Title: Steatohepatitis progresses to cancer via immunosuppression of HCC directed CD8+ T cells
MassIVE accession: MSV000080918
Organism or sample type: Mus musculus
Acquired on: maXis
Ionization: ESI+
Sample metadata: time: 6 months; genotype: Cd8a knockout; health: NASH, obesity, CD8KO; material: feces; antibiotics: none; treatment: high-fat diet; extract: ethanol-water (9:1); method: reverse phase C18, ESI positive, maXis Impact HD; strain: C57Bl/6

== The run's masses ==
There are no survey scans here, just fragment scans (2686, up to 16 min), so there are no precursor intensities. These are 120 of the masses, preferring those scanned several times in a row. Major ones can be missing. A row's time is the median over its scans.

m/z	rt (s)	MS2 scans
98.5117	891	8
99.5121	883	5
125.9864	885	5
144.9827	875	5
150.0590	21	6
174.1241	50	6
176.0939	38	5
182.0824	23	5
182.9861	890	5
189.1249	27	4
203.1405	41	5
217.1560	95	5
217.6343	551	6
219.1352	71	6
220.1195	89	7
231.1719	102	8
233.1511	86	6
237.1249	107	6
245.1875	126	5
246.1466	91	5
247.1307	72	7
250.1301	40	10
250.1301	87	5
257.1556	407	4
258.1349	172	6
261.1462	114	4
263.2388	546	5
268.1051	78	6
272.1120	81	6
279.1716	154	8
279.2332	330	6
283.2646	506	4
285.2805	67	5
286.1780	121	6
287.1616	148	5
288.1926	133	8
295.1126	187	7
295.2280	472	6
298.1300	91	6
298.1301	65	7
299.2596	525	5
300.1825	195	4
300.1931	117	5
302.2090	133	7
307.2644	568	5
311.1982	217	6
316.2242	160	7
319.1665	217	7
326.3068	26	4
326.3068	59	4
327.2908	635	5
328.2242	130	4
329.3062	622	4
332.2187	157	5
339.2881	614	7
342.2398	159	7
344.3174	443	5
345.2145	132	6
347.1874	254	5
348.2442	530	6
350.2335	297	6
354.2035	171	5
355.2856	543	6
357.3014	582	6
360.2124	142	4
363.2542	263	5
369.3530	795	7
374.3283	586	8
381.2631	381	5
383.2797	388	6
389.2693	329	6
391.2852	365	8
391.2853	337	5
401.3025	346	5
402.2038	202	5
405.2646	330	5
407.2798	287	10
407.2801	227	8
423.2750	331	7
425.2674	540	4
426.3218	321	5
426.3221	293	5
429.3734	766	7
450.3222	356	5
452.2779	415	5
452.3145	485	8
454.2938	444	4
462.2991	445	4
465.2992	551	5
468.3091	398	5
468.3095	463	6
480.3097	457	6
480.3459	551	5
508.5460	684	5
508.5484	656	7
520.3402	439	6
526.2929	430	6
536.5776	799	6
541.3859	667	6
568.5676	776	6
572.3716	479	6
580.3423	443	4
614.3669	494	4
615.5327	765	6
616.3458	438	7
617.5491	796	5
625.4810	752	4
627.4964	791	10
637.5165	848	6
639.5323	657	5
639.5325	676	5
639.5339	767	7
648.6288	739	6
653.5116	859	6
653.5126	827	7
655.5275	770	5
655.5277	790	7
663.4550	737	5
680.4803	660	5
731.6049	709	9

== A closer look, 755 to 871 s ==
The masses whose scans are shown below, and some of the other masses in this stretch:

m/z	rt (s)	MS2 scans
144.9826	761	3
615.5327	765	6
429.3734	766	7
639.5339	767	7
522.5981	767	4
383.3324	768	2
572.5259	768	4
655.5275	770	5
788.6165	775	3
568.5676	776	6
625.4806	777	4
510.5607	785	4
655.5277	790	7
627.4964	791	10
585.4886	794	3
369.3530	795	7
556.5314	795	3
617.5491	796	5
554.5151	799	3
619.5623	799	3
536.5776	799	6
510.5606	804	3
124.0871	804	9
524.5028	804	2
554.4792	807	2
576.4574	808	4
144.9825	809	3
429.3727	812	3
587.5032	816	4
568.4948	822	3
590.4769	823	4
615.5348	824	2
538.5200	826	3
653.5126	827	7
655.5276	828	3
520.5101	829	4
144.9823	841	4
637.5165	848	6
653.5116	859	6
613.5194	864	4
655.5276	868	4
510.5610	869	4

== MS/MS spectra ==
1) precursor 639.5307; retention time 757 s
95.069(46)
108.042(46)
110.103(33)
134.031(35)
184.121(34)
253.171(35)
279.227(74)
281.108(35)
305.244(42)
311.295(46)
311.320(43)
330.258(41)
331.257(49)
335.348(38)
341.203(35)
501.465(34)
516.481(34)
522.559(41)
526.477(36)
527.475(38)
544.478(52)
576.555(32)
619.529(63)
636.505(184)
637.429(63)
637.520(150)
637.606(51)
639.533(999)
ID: Losses from the precursor: HF to 619.529.

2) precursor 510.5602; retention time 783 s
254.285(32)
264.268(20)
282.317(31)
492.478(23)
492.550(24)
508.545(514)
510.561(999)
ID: The ion is C34H72NO+.

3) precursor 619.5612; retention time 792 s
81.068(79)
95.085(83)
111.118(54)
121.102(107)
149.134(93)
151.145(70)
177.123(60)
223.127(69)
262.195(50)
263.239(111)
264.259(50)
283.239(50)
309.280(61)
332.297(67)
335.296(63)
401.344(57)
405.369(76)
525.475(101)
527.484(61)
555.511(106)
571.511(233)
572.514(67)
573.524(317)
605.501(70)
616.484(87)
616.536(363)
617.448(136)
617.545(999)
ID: Fragments with one fitting formula: 149.134 C11H17+, 121.102 C9H13+, 111.118 C8H15+.

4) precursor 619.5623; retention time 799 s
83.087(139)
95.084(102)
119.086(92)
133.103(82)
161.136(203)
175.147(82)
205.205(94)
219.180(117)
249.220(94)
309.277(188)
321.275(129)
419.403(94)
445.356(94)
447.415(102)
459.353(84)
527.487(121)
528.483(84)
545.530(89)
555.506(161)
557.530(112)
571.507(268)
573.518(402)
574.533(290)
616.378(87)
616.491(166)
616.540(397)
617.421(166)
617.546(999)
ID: Losses from the precursor: C2H6O to 573.518. Fragments with one fitting formula: 119.086 C9H11+.

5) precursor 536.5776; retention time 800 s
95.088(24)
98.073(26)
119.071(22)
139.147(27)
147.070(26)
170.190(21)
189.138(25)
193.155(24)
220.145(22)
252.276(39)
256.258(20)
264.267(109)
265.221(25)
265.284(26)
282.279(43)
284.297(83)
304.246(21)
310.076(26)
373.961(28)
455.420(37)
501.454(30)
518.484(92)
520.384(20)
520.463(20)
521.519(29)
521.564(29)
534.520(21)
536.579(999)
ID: Ion formula probably C36H74NO+.

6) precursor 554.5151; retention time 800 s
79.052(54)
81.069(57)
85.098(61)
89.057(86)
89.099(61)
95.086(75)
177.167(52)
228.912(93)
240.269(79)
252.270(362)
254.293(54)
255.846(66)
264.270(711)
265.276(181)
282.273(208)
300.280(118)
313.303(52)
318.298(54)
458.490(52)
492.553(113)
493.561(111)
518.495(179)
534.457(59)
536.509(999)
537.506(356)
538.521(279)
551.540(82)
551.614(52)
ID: Likely the lipid Cer 34:1;O3 (C34H67NO4, [M+H]+).
Assigned peaks:
  95.086 = C7H11+
  240.269 = C16H34N+
  252.270 = C17H34N+
  264.270 = C18H34N+
  518.495 = C34H64NO2+ (2 H2O lost)
  536.509 = C34H66NO3+ (H2O lost)

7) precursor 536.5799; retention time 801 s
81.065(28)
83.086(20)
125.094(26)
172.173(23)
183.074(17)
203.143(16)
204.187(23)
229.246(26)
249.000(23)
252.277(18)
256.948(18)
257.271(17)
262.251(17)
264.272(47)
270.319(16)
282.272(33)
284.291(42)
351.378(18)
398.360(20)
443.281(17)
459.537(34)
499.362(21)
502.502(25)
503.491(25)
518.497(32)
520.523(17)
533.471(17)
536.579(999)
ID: Ion formula probably C36H74NO+. This scan alone may not settle the call.

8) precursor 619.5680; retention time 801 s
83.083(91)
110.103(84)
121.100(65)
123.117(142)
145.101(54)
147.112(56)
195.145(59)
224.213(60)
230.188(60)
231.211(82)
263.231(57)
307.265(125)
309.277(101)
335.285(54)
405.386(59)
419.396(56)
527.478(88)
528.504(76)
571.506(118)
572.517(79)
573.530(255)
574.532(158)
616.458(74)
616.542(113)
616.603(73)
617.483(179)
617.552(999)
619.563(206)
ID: Losses from the precursor: C2H6O to 573.530. Tentative formulas, best first: C40H75O4+, score 0.65. If right, neutral C40H74O4, [M+H]+. Assuming C40H75O4+: assigned product ions: 573.530 C38H69O3+, 571.506 C38H67O3+, 309.277 C20H37O2+, 307.265 C20H35O2+, 231.211 C17H27+, 145.101 C11H13+, 123.117 C9H15+, 121.100 C9H13+.

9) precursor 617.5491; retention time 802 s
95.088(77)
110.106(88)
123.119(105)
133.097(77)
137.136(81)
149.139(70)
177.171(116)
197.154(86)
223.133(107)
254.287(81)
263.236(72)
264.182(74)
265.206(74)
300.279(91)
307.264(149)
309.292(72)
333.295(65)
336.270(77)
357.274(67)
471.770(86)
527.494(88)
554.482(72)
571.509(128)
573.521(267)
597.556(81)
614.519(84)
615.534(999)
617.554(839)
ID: Losses from the precursor: C2H6O to 571.509. Fragments with one fitting formula: 149.139 C5H17N4O+, 133.097 C5H13N2O2+.

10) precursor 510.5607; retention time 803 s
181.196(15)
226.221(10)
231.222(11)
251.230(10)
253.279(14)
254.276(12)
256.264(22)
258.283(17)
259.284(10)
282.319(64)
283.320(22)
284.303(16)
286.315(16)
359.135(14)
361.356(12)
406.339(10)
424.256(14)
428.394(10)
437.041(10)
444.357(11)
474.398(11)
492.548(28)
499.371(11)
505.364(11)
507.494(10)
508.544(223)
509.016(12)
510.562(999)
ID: Ion formula probably C34H72NO+.

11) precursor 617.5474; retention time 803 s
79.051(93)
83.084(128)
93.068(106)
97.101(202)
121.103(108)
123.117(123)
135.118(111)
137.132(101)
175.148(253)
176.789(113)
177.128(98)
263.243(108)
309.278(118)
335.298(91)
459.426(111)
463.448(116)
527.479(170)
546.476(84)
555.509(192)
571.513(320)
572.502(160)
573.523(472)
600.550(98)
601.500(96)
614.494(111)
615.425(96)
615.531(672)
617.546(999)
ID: Fragments with one fitting formula: 135.118 C10H15+, 123.117 C9H15+, 97.101 C7H13+.

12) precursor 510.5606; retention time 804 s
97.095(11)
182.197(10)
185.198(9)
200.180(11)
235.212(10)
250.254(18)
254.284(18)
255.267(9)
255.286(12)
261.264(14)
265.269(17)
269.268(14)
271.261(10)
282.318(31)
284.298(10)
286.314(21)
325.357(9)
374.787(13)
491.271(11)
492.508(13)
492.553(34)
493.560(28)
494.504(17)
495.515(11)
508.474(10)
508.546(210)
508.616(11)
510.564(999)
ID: Ion formula probably C34H72NO+.

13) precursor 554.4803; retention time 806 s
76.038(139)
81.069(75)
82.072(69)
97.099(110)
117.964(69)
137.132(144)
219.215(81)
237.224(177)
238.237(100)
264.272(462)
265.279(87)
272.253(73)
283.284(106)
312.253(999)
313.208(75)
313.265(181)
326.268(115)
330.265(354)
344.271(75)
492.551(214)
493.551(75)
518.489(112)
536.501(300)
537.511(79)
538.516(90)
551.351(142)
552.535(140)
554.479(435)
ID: Ion formula probably C33H64NO5+.
Ranked candidates for C33H63NO5 [M+H]+:
  20% Topostin B-553, CCCCCCCCCCCCCC(CC(=O)NCC(=O)O)OC(=O)CCCCCCCCCCCC(C)C
  3% 2-(9-tetradecanoyloxyheptadecanoylamino)acetic acid, CCCCCCCCCCCCCC(=O)OC(CCCCCCCC)CCCCCCCC(=O)NCC(=O)O
  3% CC(C)CCCCCCCCCCCC(=O)OC(CCCCCCCCCCC(C)C)CC(=O)NCC(=O)O
  74% none of these
Assigned peaks:
  76.038 = C2H6NO2+
  81.069 = C6H9+
  137.132 = C10H17+
  237.224 = C16H29O+
  312.253 = C18H34NO3+
  326.268 = C19H36NO3+
  330.265 = C18H36NO4+
  554.479 = C33H64NO5+ precursor

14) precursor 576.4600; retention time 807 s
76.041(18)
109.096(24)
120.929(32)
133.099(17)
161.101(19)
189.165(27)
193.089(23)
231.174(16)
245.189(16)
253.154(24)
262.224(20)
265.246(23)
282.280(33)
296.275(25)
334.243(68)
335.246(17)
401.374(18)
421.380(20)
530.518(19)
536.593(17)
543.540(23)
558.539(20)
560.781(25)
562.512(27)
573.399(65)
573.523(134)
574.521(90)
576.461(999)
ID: Ion formula probably C33H63NNaO5+. This ion alone may not settle the call.

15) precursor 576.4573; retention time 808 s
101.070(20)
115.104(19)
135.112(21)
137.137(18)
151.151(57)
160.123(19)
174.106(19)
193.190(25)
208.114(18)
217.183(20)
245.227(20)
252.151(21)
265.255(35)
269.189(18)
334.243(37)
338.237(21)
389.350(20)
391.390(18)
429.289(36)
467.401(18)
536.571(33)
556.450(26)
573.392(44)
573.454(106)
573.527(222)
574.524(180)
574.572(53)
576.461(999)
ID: Ion formula probably C33H63NNaO5+. This ion alone may not settle the call.

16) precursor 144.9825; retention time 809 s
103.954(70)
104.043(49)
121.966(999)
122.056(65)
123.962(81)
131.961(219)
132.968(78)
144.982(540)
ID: Likely inorganic or metal-containing ion.

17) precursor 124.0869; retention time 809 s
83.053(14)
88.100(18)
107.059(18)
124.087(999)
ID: Ion C6H10N3+, likely [M+H]+ of C6H9N3; structure open.

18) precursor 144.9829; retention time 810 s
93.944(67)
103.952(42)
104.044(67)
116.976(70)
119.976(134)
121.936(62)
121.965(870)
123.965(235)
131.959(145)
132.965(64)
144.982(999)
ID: Likely inorganic or metal-containing ion.

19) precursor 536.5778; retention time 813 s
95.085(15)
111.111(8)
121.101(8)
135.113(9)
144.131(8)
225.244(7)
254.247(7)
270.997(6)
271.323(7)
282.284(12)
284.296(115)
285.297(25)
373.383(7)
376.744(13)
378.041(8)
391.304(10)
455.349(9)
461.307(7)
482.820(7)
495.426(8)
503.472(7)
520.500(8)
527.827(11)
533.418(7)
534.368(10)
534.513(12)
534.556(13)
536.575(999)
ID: Ion C36H74NO+, likely [M+H]+ of C36H73NO; structure open. Likely class: Fatty Acyls.
Ranked candidates for C36H73NO [M+H]+:
  43% N-octadecyloctadecanamide, CCCCCCCCCCCCCCCCCCNC(=O)CCCCCCCCCCCCCCCCC
  5% N-octadecan-3-yloctadecanamide, CCCCCCCCCCCCCCCCCC(=O)NC(CC)CCCCCCCCCCCCCCC
  4% 16-methyl-N-(16-methylheptadecyl)heptadecanamide, CC(C)CCCCCCCCCCCCCCCNC(=O)CCCCCCCCCCCCCCC(C)C
  48% none of these
Assigned peaks:
  95.085 = C7H11+
  121.101 = C9H13+
  254.247 = C16H32NO+
  284.296 = C18H38NO+
  536.575 = C36H74NO+ precursor

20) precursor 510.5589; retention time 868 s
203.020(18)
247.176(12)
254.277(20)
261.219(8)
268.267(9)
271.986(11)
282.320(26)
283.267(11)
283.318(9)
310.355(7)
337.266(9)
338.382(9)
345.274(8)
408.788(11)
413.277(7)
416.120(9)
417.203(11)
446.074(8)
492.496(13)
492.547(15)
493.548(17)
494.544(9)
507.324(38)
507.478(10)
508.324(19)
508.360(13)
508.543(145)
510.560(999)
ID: Ion formula probably C34H72NO+. This scan alone may not settle the call.

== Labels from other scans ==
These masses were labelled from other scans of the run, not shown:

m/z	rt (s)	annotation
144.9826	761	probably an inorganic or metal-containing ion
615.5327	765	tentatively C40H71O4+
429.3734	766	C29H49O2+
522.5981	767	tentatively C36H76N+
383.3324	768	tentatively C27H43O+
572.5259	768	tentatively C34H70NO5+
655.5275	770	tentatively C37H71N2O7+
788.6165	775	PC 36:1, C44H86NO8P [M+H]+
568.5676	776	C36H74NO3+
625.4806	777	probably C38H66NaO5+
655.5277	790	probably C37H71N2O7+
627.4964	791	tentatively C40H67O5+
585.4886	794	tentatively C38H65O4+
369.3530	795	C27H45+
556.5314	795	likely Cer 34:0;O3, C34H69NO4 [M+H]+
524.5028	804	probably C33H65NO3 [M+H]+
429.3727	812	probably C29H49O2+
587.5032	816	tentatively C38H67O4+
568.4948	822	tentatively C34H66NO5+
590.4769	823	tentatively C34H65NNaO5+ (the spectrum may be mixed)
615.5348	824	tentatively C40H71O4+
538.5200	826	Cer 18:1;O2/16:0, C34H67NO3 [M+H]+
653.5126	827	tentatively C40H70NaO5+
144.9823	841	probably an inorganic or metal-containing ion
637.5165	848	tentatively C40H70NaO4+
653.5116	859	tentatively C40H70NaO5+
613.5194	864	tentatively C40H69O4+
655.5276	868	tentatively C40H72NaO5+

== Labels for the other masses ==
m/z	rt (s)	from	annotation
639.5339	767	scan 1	unknown
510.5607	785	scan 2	probably C34H72NO+
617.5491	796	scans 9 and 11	unknown
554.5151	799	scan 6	likely Cer 34:1;O3, C34H67NO4 [M+H]+
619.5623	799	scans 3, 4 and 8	unknown
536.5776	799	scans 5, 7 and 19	probably C36H73NO [M+H]+
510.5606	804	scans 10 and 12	tentatively C34H72NO+
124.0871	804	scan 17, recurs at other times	probably C6H9N3 [M+H]+ (perhaps background, or a peak's tail)
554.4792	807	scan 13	tentatively C33H64NO5+
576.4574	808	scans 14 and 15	tentatively C33H63NNaO5+
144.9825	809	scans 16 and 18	probably an inorganic or metal-containing ion
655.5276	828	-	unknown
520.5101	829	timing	probably [M+H-H2O]+ of the molecule that gives 538.5200 (Cer 18:1;O2/16:0)
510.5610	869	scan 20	tentatively C34H72NO+

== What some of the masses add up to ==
- At 826 s, 2 masses probably come from one molecule, Cer 18:1;O2/16:0 (C34H67NO3): 538.5200 [M+H]+ and 520.5101 [M+H-H2O]+.